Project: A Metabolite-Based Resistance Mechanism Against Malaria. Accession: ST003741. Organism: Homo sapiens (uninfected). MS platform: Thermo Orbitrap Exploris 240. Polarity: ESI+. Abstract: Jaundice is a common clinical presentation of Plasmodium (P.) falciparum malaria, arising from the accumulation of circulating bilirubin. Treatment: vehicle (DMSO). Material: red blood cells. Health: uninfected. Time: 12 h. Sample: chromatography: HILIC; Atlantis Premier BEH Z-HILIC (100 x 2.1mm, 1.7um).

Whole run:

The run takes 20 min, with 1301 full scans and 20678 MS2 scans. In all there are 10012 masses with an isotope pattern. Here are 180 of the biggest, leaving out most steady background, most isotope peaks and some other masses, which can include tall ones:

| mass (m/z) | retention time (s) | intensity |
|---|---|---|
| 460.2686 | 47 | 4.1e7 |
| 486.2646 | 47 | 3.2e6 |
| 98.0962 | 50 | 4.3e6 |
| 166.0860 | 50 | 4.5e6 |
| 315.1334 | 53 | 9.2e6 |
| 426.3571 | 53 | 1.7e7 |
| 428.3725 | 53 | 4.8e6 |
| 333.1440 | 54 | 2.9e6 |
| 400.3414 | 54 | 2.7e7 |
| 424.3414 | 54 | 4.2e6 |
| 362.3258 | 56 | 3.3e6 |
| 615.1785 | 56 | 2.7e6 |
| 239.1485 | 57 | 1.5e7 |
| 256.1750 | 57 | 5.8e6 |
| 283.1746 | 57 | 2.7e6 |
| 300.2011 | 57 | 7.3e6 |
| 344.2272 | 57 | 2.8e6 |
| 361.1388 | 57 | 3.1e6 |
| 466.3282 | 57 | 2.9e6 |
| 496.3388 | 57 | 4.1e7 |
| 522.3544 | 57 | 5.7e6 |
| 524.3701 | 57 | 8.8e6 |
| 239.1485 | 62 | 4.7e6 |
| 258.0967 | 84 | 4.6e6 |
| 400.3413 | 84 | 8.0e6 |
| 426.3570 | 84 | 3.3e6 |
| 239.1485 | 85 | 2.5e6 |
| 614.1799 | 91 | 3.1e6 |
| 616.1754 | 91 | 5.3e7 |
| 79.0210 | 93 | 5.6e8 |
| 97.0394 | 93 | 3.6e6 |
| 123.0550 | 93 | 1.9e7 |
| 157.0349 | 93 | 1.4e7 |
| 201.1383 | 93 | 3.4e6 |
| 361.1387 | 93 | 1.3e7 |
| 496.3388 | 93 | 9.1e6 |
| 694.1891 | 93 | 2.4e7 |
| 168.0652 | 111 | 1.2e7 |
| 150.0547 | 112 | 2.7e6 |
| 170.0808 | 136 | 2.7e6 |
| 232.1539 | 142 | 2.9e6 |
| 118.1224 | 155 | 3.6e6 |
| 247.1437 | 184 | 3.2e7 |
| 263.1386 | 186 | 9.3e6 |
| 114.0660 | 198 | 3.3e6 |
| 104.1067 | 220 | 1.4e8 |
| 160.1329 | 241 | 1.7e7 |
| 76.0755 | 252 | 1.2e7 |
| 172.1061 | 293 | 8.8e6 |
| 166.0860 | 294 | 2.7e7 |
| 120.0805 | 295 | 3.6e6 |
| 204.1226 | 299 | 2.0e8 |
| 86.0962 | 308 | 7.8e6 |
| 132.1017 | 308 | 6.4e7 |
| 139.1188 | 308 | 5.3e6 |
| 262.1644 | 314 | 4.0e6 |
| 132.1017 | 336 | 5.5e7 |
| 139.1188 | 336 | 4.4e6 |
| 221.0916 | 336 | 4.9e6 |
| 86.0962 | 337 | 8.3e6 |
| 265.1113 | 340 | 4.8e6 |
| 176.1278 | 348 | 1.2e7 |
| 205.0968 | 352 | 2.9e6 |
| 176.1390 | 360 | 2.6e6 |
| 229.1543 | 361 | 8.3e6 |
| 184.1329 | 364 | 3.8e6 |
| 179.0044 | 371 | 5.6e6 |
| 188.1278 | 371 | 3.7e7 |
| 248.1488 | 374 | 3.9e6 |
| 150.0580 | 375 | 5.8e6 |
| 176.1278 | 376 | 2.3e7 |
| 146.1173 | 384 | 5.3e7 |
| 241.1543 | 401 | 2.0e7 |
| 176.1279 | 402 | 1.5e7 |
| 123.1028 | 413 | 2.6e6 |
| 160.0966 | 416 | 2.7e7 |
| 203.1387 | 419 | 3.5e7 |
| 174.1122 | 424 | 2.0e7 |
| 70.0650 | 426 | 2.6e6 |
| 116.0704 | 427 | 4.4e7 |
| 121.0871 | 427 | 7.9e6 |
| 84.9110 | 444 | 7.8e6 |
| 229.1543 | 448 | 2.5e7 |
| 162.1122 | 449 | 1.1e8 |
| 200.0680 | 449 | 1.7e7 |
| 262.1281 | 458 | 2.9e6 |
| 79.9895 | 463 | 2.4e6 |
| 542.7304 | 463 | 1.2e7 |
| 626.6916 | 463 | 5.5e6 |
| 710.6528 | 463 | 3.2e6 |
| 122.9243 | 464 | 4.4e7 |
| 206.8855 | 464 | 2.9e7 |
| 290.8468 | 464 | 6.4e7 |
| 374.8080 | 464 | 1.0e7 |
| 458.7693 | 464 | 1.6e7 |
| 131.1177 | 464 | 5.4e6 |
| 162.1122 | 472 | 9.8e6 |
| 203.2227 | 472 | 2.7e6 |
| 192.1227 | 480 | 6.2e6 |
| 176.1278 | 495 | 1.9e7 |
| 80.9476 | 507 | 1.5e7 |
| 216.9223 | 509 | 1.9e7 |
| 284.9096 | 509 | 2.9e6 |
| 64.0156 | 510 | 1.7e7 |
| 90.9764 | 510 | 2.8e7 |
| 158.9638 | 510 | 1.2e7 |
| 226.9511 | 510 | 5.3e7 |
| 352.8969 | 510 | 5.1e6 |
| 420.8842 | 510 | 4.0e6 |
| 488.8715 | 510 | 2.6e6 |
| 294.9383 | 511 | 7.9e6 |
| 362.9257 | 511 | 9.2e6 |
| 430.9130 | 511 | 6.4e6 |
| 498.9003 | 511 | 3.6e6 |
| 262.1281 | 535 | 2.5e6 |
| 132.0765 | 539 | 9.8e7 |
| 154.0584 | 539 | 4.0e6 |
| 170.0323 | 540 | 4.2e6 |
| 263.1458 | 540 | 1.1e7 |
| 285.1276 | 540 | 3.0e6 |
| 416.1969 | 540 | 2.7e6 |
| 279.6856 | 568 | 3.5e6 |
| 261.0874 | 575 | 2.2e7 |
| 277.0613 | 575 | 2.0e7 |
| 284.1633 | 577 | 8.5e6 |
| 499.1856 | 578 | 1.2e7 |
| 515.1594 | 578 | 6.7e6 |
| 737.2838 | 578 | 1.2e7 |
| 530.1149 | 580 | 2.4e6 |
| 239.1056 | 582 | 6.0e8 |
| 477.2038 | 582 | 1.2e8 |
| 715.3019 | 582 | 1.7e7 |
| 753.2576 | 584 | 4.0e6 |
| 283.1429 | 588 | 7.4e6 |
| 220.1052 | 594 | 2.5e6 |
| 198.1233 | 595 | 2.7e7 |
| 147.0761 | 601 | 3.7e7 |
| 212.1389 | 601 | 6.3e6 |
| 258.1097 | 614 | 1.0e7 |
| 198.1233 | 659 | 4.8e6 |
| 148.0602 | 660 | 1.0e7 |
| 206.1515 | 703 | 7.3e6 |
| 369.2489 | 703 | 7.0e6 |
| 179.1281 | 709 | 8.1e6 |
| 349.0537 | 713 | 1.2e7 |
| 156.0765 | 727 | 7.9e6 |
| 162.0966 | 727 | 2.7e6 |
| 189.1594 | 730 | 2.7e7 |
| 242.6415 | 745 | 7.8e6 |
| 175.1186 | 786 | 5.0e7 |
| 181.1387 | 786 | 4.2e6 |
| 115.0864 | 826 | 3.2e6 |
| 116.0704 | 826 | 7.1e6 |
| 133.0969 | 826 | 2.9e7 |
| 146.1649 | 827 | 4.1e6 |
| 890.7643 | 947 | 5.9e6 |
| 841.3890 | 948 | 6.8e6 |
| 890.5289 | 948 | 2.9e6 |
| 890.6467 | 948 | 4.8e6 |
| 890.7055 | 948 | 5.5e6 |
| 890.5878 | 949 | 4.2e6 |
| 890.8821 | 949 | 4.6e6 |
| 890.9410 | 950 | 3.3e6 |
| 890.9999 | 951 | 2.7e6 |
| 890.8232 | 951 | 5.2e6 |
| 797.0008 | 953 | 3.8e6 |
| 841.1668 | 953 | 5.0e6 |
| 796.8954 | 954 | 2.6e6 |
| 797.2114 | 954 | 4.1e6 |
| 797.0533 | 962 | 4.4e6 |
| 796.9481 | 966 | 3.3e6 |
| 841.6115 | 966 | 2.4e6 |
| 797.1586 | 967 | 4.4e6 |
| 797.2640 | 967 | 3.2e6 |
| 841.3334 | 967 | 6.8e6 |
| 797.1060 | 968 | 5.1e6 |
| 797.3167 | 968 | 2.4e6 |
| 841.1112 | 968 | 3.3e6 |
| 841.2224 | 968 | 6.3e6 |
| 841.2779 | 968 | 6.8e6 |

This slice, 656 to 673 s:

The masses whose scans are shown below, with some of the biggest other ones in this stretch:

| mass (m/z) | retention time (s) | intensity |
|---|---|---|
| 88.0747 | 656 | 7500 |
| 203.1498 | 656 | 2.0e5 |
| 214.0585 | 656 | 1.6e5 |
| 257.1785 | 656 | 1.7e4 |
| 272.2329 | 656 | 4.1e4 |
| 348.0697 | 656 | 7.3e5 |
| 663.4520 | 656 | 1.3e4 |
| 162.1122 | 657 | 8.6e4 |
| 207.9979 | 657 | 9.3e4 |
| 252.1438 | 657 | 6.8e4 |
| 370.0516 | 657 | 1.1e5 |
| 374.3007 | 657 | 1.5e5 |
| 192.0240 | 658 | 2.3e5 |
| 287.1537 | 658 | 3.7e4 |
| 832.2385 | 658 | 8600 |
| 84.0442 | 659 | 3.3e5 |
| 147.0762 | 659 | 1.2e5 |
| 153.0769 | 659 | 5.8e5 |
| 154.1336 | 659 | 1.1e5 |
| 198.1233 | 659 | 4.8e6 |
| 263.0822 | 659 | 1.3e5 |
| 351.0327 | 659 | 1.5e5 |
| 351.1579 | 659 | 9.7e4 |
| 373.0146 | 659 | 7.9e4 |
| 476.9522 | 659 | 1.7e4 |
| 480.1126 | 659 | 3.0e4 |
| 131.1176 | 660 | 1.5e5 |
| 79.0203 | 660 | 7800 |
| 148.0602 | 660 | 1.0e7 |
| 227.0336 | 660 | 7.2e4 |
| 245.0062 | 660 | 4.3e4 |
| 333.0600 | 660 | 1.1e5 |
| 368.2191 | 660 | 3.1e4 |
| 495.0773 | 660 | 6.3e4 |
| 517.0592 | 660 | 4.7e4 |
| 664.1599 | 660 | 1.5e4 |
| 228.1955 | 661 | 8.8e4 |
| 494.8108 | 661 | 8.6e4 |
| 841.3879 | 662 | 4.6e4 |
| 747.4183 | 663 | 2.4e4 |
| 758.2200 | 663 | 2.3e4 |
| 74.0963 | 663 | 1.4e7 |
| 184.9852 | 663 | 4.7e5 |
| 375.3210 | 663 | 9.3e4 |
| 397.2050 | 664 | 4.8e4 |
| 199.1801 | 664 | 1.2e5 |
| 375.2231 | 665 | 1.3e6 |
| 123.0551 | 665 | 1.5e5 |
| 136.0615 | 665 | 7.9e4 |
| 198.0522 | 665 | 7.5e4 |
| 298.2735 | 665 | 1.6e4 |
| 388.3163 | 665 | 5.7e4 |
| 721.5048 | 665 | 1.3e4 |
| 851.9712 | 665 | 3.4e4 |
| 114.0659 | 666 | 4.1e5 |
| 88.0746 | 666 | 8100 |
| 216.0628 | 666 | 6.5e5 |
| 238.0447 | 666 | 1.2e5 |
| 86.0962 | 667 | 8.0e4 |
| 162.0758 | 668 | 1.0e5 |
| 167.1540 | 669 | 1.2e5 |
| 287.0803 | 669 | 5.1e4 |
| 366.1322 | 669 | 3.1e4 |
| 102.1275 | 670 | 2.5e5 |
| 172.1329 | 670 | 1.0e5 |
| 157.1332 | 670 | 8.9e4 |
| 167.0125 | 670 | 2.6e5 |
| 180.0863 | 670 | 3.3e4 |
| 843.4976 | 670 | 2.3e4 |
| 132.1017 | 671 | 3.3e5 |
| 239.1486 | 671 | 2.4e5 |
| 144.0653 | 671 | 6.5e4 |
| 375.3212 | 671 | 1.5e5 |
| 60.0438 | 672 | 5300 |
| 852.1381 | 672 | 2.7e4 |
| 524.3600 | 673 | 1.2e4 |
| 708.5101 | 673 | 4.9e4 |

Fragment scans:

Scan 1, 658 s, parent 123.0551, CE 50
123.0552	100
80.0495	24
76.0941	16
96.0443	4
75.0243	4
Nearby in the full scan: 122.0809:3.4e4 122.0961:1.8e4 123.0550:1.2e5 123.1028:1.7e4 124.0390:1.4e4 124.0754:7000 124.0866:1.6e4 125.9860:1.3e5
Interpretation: Likely formula C6H6N2O ([M+H]+, ion C6H7N2O+).
Assigned peaks: 80.0495 C5H6N+ | 96.0443 C5H6NO+ | 123.0552 C6H7N2O+ (precursor)
Structure candidates for C6H6N2O [M+H]+, most likely first: Nicotinamide, NC(=O)c1cccnc1, p=0.49 | Isonicotinamide, NC(=O)c1ccncc1, p=0.27 | none of these, p=0.24

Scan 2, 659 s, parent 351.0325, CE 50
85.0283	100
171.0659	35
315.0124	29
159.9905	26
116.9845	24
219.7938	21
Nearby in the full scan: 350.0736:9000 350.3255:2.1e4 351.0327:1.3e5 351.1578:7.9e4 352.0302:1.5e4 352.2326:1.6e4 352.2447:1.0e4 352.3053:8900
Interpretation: Precursor loses 2 H2O to 315.0124. By mass alone: 85.0283 C4H5O2+. Tentative formulas, best first: C9H12N4O9P+, score 0.13.

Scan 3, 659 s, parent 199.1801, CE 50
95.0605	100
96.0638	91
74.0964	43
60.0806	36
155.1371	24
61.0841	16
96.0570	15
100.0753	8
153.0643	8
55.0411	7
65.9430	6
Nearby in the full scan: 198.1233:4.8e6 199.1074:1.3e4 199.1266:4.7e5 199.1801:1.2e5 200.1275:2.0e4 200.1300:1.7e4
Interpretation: Tentative composition C11H23N2O+. The spectrum may be mixed.
Assigned peaks: 60.0806 C3H10N+ | 74.0964 C4H12N+ | 95.0605 C5H7N2+ | 100.0753 C5H10NO+

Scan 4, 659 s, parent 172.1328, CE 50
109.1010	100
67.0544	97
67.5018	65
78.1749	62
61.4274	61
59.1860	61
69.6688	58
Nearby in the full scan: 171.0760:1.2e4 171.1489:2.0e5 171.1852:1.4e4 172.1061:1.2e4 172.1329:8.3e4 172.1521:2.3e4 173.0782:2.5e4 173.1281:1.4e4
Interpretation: Composition C9H18NO2+; not identified further. Much of the strong signal is not assigned to this ion.

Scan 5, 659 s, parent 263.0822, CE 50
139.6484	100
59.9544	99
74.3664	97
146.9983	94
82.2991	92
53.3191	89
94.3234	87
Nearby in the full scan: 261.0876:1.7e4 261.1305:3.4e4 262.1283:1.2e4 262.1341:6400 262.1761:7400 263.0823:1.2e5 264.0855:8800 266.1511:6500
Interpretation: Composition C8H20KN2O3S+; not identified further. Another ion of the same compound would help confirm this. Much of the strong signal is not assigned to this ion.

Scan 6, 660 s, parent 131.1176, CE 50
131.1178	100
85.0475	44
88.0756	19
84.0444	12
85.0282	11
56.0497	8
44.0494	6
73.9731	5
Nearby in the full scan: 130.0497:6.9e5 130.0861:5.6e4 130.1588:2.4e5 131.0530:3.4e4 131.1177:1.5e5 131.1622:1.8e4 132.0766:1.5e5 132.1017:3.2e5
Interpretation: Tentative composition C6H15N2O+. May be an in-source fragment.

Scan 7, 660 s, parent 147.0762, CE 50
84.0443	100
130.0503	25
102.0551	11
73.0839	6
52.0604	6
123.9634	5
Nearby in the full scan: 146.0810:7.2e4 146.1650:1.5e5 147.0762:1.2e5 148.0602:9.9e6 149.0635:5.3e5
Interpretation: [M+H]+ of C5H10N2O3, probably Glutamine, NC(=O)CCC(N)C(=O)O. Class: Carboxylic acids and derivatives.
Assigned peaks: 84.0443 C4H6NO+ | 102.0551 C4H8NO2+ | 130.0503 C5H8NO3+
Structure candidates for C5H10N2O3 [M+H]+, most likely first: Glutamine, NC(=O)CCC(N)C(=O)O, p=0.90 | none of these, p=0.10

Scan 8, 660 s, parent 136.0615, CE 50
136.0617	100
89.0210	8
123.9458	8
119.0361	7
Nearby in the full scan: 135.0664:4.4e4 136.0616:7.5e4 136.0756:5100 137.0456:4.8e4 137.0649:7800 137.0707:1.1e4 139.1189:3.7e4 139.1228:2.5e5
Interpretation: Tentative composition C5H6N5+.

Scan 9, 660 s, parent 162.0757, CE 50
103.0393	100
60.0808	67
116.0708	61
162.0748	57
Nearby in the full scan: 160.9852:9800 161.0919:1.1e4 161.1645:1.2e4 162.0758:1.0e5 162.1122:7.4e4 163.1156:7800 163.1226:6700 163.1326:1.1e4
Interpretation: Likely formula C6H11NO4 ([M+H]+, ion C6H12NO4+). Class: Carboxylic acids and derivatives.
Assigned peaks: 60.0808 C3H10N+ | 103.0393 C4H7O3+ | 116.0708 C5H10NO2+ | 162.0748 C6H12NO4+ (precursor)
Structure candidates for C6H11NO4 [M+H]+, most likely first: CC(CC(N)C(=O)O)C(=O)O, p=0.32 | none of these, p=0.68

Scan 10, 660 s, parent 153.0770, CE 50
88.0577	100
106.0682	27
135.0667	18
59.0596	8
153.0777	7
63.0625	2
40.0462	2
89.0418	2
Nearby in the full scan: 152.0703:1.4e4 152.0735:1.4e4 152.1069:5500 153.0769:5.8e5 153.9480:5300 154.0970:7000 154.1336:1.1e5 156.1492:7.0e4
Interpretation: Precursor loses H2O to 135.0667. By mass alone: 135.0667 C6H7N4+.

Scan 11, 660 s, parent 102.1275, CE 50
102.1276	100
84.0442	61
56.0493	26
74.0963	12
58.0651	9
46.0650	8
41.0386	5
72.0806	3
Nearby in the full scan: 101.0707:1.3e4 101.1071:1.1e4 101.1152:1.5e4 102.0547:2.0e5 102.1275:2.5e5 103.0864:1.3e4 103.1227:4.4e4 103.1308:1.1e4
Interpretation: Composition C6H16N+; not identified further.

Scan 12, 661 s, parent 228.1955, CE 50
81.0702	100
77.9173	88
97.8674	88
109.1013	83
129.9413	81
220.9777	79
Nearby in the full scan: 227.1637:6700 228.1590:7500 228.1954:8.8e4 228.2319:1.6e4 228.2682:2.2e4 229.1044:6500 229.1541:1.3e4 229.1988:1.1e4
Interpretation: Tentative composition C13H26NO2+. Much of the strong signal is not assigned to this ion.

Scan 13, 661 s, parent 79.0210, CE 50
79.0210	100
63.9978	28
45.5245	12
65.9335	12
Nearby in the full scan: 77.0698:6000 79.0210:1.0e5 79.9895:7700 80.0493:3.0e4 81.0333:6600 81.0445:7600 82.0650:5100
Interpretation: [M+H]+ of C2H6OS, probably Dimethyl sulfoxide, C[S+](C)[O-]. This scan alone may not settle the call.
Structure candidates for C2H6OS [M+H]+, most likely first: Dimethyl sulfoxide, C[S+](C)[O-], p=0.84 | none of these, p=0.16

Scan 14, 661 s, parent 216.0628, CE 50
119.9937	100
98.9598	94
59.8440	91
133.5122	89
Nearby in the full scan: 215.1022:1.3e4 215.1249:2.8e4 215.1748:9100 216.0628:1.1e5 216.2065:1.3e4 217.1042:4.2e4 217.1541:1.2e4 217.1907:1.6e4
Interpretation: Tentative composition C5H15NO6P+. This scan alone may not settle the call. Much of the strong signal is not assigned to this ion.

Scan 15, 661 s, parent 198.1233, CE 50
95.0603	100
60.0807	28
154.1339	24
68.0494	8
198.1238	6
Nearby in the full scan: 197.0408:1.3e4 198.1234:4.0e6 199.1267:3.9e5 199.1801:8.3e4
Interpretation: [M+H]+ of C9H15N3O2, probably Hercynine, C[N+](C)(C)C(Cc1cnc[nH]1)C(=O)[O-]. Class: Carboxylic acids and derivatives.
Assigned peaks: 60.0807 C3H10N+ protonated trimethylamine | 68.0494 C4H6N+ | 95.0603 C5H7N2+ | 154.1339 C8H16N3+ | 198.1238 C9H16N3O2+ (precursor)
Structure candidates for C9H15N3O2 [M+H]+, most likely first: Hercynine, C[N+](C)(C)C(Cc1cnc[nH]1)C(=O)[O-], p=0.71 | none of these, p=0.29

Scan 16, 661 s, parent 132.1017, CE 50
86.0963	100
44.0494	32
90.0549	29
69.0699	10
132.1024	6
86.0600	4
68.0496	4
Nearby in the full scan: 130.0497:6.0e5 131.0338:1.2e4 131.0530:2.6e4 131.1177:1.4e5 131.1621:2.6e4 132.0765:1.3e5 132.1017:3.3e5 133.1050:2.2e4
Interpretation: [M+H]+ of C6H13NO2; probably Leucine, CC(C)CC(N)C(=O)O or a near isomer. Class: Carboxylic acids and derivatives.
Assigned peaks: 44.0494 C2H6N+ | 68.0496 C4H6N+ | 69.0699 C5H9+ | 86.0600 C4H8NO+ | 86.0963 C5H12N+ | 90.0549 C3H8NO2+ | 132.1024 C6H14NO2+ (precursor)

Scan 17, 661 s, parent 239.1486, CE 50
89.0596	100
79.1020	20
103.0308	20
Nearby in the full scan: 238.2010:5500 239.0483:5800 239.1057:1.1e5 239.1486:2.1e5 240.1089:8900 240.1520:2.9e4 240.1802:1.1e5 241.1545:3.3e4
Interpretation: Tentatively pentaethylene glycol, OCCOCCOCCOCCOCCO (C10H22O6, [M+H]+).
Assigned peaks: 89.0596 C4H9O2+
Structure candidates for C10H22O6 [M+H]+, most likely first: pentaethylene glycol, OCCOCCOCCOCCOCCO, p=0.52 | none of these, p=0.48

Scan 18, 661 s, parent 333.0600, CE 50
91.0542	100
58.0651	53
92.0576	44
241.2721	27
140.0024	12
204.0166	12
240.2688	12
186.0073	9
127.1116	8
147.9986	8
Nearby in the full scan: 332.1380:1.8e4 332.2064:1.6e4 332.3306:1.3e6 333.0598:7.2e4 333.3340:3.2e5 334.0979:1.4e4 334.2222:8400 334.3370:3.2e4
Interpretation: By mass alone: 127.1116 C8H15O+, 91.0542 C7H7+, 58.0651 C3H8N+. The spectrum may be mixed.

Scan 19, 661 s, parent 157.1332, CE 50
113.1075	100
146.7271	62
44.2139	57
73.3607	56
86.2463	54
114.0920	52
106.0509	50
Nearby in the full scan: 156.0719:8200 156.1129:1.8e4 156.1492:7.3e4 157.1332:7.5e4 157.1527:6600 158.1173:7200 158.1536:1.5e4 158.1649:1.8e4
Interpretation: Likely formula C8H16N2O ([M+H]+, ion C8H17N2O+). Much of the strong signal is not assigned to this ion.

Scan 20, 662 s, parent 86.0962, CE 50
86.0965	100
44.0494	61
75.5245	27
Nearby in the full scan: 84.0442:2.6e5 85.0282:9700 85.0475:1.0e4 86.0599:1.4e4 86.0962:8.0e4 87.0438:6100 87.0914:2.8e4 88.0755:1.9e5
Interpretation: Likely formula C5H11N ([M+H]+, ion C5H12N+). This scan alone may not settle the call.
Assigned peaks: 44.0494 C2H6N+ | 86.0965 C5H12N+ (precursor)
Structure candidates, most likely first: Piperidine, C1CCNCC1 as [M+H]+, p=0.28 | 4-aminopentan-2-ol, CC(N)CC(C)O as [M+H-H2O]+, p=0.05 | 3-methylbutan-1-imine, CC(C)CC=N as [M+H]+, p=0.03 | none of these, p=0.64

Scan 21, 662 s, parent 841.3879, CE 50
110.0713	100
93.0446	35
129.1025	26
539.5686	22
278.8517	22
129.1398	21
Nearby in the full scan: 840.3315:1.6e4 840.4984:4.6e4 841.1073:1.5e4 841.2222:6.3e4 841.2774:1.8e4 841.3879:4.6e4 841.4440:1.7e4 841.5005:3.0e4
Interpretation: By mass alone: 129.1025 C6H13N2O+, 110.0713 C5H8N3+, 93.0446 C5H5N2+. The spectrum may be mixed.

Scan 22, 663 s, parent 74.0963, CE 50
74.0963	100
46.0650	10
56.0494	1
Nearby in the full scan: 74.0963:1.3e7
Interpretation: Composition C4H12N+; not identified further. Class: Organonitrogen compounds.
Assigned peaks: 46.0650 C2H8N+ | 74.0963 C4H12N+ (precursor)

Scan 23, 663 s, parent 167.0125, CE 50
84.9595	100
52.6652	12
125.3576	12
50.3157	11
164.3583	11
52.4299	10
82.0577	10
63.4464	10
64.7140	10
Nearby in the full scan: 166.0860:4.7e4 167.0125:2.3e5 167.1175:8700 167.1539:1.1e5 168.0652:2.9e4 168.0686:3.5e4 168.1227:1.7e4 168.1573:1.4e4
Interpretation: Reads as inorganic or metal-containing ion. This scan alone may not settle the call.

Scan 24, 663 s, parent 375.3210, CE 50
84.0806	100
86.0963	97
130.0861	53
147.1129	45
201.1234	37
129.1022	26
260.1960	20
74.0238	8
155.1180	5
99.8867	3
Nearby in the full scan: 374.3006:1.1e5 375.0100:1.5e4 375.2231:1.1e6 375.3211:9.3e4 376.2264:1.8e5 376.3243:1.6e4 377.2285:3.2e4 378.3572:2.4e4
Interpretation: Composition C20H43N2O4+; not identified further. This scan alone may not settle the call. The spectrum may be mixed.
Assigned peaks: 74.0238 C2H4NO2+ | 84.0806 C5H10N+ | 86.0963 C5H12N+ | 129.1022 C6H13N2O+ | 130.0861 C6H12NO2+ | 147.1129 C6H15N2O2+ | 155.1180 C8H15N2O+ | 201.1234 C9H17N2O3+

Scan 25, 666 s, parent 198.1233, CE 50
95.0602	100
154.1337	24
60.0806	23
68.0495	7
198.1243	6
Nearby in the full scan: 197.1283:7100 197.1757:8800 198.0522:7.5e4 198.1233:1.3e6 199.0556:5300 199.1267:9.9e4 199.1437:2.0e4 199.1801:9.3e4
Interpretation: [M+H]+ of C9H15N3O2, probably Hercynine, C[N+](C)(C)C(Cc1cnc[nH]1)C(=O)[O-]. Class: Carboxylic acids and derivatives.
Assigned peaks: 60.0806 C3H10N+ protonated trimethylamine | 68.0495 C4H6N+ | 95.0602 C5H7N2+ | 154.1337 C8H16N3+ | 198.1243 C9H16N3O2+ (precursor)
Structure candidates for C9H15N3O2 [M+H]+, most likely first: Hercynine, C[N+](C)(C)C(Cc1cnc[nH]1)C(=O)[O-], p=0.71 | none of these, p=0.29

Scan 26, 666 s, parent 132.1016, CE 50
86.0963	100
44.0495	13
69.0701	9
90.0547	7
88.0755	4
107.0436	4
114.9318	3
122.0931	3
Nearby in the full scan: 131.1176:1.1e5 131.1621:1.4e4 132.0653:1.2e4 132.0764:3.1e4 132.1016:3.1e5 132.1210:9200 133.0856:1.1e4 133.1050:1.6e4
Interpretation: [M+H]+ of C6H13NO2; probably Leucine, CC(C)CC(N)C(=O)O or a near isomer. Class: Carboxylic acids and derivatives.
Assigned peaks: 44.0495 C2H6N+ | 69.0701 C5H9+ | 86.0963 C5H12N+ | 88.0755 C4H10NO+ | 90.0547 C3H8NO2+

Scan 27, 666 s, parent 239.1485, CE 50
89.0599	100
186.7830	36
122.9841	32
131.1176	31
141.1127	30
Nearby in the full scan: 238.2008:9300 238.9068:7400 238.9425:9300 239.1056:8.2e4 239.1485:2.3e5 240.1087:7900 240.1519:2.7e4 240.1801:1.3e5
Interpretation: Likely formula C10H22O6 ([M+H]+, ion C10H23O6+).

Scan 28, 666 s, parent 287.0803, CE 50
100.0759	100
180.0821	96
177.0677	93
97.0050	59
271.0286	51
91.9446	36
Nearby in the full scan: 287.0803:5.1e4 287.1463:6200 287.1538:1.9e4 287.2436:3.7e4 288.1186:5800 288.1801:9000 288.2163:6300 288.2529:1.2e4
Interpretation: Tentative composition C9H21O6P2+. This scan alone may not settle the call. The spectrum may be mixed.
Assigned peaks: 97.0050 CH6O3P+ | 177.0677 C7H14O3P+

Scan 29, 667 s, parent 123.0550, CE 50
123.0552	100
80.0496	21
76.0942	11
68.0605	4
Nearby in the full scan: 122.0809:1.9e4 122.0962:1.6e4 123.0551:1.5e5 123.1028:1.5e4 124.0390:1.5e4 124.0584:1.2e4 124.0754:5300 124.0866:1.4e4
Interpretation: Likely formula C6H6N2O ([M+H]+, ion C6H7N2O+).
Assigned peaks: 80.0496 C5H6N+ | 123.0552 C6H7N2O+ (precursor)
Structure candidates for C6H6N2O [M+H]+, most likely first: Nicotinamide, NC(=O)c1cccnc1, p=0.43 | Isonicotinamide, NC(=O)c1ccncc1, p=0.10 | 4H-pyrrolo[1,2-e][1,2,5]oxadiazine, C1=NOc2cccn2C1, p=0.07 | none of these, p=0.40

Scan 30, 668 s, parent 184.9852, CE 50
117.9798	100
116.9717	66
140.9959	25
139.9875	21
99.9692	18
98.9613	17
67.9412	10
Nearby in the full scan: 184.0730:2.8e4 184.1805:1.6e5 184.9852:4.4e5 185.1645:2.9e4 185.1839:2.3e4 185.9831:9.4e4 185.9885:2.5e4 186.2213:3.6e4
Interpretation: Reads as inorganic or metal-containing ion.

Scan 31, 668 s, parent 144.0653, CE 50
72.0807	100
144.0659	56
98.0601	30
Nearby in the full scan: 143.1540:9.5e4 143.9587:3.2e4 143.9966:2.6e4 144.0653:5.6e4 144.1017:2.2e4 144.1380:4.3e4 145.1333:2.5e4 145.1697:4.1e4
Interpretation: Likely formula C6H9NO3 ([M+H]+, ion C6H10NO3+). The spectrum may be mixed.
Assigned peaks: 72.0807 C4H10N+ | 98.0601 C5H8NO+ | 144.0659 C6H10NO3+ (precursor)
Structure candidates for C6H9NO3 [M+H]+, most likely first: Trimethadione, CN1C(=O)OC(C)(C)C1=O, p=0.23 | none of these, p=0.77

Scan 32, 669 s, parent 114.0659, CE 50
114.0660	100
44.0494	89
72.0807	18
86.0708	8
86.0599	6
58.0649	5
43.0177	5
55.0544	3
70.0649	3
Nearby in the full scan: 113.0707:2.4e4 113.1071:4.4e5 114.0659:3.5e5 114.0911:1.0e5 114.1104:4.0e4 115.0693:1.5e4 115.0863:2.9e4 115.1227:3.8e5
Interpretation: [M+H]+ of C4H7N3O, probably Creatinine, CN1CC(=O)NC1=N. Class: Carboxylic acids and derivatives.
Assigned peaks: 43.0177 C2H3O+ | 44.0494 C2H6N+ | 58.0649 C3H8N+ | 86.0708 C3H8N3+ | 114.0660 C4H8N3O+ (precursor)
Structure candidates for C4H7N3O [M+H]+, most likely first: Creatinine, CN1CC(=O)NC1=N, p=0.87 | none of these, p=0.13

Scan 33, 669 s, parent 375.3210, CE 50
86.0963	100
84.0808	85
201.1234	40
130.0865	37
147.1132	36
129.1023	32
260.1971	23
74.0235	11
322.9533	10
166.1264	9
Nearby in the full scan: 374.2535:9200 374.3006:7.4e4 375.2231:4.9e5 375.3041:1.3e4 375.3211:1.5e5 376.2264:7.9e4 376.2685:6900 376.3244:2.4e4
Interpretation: Composition C20H43N2O4+; not identified further. This scan alone may not settle the call. The spectrum may be mixed.
Assigned peaks: 74.0235 C2H4NO2+ | 84.0808 C5H10N+ | 86.0963 C5H12N+ | 129.1023 C6H13N2O+ | 130.0865 C6H12NO2+ | 147.1132 C6H15N2O2+ | 201.1234 C9H17N2O3+
Structure candidates for C20H39NO4 [M+NH4]+, most likely first: 3-hydroxytetradecanoyl leucine, CCCCCCCCCCCC(O)CC(=O)NC(CC(C)C)C(=O)O, p=0.08 | pentyl 3-methyl-2-[methyl(octoxycarbonyl)amino]butanoate, CCCCCCCCOC(=O)N(C)C(C(=O)OCCCCC)C(C)C, p=0.04 | none of these, p=0.88

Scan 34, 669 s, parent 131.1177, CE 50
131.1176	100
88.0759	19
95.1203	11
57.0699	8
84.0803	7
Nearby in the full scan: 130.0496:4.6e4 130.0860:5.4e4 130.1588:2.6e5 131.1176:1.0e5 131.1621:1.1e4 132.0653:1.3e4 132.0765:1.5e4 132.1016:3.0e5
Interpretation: Likely formula C6H14N2O ([M+H]+, ion C6H15N2O+).
Assigned peaks: 57.0699 C4H9+ | 84.0803 C5H10N+ | 88.0759 C4H10NO+ | 131.1176 C6H15N2O+ (precursor)
Structure candidates for C6H14N2O [M+H]+, most likely first: 1-Piperazineethanol, OCCN1CCNCC1, p=0.06 | 2-(1-oxidopyrrolidin-1-ium-1-yl)ethanamine, NCC[N+]1([O-])CCCC1 (in silico), p=0.04 | none of these, p=0.90

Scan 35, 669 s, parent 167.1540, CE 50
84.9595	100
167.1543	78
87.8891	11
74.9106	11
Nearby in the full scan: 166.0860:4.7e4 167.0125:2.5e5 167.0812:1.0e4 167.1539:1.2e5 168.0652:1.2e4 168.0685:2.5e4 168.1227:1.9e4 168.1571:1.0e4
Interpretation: Tentative composition C10H19N2+. Much of the strong signal is not assigned to this ion. The spectrum may be mixed.

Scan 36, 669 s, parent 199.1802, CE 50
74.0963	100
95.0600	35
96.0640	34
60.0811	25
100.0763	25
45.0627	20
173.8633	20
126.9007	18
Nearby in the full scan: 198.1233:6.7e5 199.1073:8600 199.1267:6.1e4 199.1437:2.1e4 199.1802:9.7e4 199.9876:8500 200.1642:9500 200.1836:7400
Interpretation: Likely formula C11H22N2O ([M+H]+, ion C11H23N2O+). The spectrum may be mixed.
Assigned peaks: 60.0811 C3H10N+ | 74.0963 C4H12N+ | 95.0600 C5H7N2+ | 100.0763 C5H10NO+

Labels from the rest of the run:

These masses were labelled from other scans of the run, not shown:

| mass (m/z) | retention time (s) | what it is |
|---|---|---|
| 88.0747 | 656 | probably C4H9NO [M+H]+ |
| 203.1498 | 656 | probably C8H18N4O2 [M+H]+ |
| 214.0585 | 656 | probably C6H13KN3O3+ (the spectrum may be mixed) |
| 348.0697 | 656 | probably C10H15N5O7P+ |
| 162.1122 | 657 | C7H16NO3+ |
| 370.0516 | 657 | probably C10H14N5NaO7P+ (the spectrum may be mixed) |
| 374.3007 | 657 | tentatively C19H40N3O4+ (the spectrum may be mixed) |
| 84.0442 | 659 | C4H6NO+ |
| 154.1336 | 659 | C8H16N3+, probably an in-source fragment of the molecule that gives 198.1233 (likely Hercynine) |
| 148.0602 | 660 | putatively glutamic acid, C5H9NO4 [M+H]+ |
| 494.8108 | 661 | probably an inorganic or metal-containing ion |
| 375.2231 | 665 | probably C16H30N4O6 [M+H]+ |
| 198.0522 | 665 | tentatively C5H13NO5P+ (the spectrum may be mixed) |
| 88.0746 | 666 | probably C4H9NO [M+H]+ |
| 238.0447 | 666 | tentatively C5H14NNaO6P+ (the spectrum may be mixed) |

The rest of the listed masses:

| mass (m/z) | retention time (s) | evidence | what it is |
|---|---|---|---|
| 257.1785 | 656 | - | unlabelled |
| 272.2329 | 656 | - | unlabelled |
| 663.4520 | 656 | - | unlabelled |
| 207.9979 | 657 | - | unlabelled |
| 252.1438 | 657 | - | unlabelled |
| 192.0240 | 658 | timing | probably [M+2Na-H]+ of the molecule that gives 148.0602 (putatively glutamic acid) |
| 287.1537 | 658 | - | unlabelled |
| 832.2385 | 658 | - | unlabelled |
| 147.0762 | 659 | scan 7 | likely Glutamine, C5H10N2O3 [M+H]+ |
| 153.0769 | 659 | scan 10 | unlabelled |
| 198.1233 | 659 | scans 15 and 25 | likely Hercynine, C9H15N3O2 [M+H]+ |
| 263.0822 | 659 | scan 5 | probably C8H20KN2O3S+ (the spectrum may be mixed) |
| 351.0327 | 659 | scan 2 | unlabelled |
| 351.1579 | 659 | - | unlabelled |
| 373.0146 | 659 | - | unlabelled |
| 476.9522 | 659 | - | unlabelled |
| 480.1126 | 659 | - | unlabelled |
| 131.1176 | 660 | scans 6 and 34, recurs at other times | probably C6H14N2O [M+H]+ (perhaps background, or a peak's tail) |
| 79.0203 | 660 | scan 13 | likely Dimethyl sulfoxide, C2H6OS [M+H]+, usually a lab contaminant |
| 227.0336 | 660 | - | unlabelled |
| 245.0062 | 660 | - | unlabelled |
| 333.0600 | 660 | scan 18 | unlabelled |
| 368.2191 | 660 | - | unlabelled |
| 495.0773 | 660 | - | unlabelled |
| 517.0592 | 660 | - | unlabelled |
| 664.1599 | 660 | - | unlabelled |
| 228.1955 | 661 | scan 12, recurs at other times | tentatively C13H26NO2+ (the spectrum may be mixed) (perhaps background, or a peak's tail) |
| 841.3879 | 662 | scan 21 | unlabelled |
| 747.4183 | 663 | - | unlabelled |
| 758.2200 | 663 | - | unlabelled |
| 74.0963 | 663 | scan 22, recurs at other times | C4H12N+ (perhaps background, or a peak's tail) |
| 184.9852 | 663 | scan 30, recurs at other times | probably an inorganic or metal-containing ion (perhaps background, or a peak's tail) |
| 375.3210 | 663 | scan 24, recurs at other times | probably C20H43N2O4+ (the spectrum may be mixed) (perhaps background, or a peak's tail) |
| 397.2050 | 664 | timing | probably [M+Na]+ of the molecule that gives 375.2231 (C16H30N4O6) |
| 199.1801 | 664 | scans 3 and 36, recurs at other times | probably C11H22N2O [M+H]+ (the spectrum may be mixed) (perhaps background, or a peak's tail) |
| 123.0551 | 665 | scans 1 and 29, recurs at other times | probably C6H6N2O [M+H]+ (perhaps background, or a peak's tail) |
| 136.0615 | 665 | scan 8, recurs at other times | tentatively C5H6N5+ (perhaps background, or a peak's tail) |
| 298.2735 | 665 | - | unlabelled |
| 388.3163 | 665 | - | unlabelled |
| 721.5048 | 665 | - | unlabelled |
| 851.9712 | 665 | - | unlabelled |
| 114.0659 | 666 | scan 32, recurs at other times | likely Creatinine, C4H7N3O [M+H]+ (perhaps background, or a peak's tail) |
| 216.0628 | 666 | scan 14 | tentatively C5H15NO6P+ (the spectrum may be mixed) |
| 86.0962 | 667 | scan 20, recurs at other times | probably C5H11N [M+H]+ (perhaps background, or a peak's tail) |
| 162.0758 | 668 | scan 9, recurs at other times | probably C6H11NO4 [M+H]+ (perhaps background, or a peak's tail) |
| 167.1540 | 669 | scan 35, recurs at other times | tentatively C10H19N2+ (the spectrum may be mixed) (perhaps background, or a peak's tail) |
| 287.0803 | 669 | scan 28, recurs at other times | tentatively C9H21O6P2+ (the spectrum may be mixed) (perhaps background, or a peak's tail) |
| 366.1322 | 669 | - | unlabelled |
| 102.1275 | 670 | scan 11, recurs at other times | probably C6H16N+ (perhaps background, or a peak's tail) |
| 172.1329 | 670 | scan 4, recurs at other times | probably C9H18NO2+ (the spectrum may be mixed) (perhaps background, or a peak's tail) |
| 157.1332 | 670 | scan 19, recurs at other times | probably C8H16N2O [M+H]+ (the spectrum may be mixed) (perhaps background, or a peak's tail) |
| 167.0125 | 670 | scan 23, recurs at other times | probably an inorganic or metal-containing ion (perhaps background, or a peak's tail) |
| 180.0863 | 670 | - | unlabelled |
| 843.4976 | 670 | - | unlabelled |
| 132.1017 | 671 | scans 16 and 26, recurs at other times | likely Leucine or an isomer, C6H13NO2 [M+H]+ (perhaps background, or a peak's tail) |
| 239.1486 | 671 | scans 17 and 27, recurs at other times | tentatively pentaethylene glycol, C10H22O6 [M+H]+, usually a lab contaminant (perhaps background, or a peak's tail) |
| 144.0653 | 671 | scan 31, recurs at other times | probably C6H9NO3 [M+H]+ (the spectrum may be mixed) (perhaps background, or a peak's tail) |
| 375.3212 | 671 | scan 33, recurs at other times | probably C20H43N2O4+ (the spectrum may be mixed) (perhaps background, or a peak's tail) |
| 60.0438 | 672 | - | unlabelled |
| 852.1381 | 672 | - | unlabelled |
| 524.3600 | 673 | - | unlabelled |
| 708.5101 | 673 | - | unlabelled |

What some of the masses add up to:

- At 659 s, 2 masses probably come from one molecule, likely Hercynine (C9H15N3O2): 198.1233 [M+H]+ and 154.1336 fragment.
- At 660 s, 2 masses probably come from one molecule, putatively glutamic acid (C5H9NO4): 148.0602 [M+H]+ and 192.0240 [M+2Na-H]+.
- At 665 s, 2 masses probably come from one molecule, C16H30N4O6: 375.2231 [M+H]+ and 397.2050 [M+Na]+.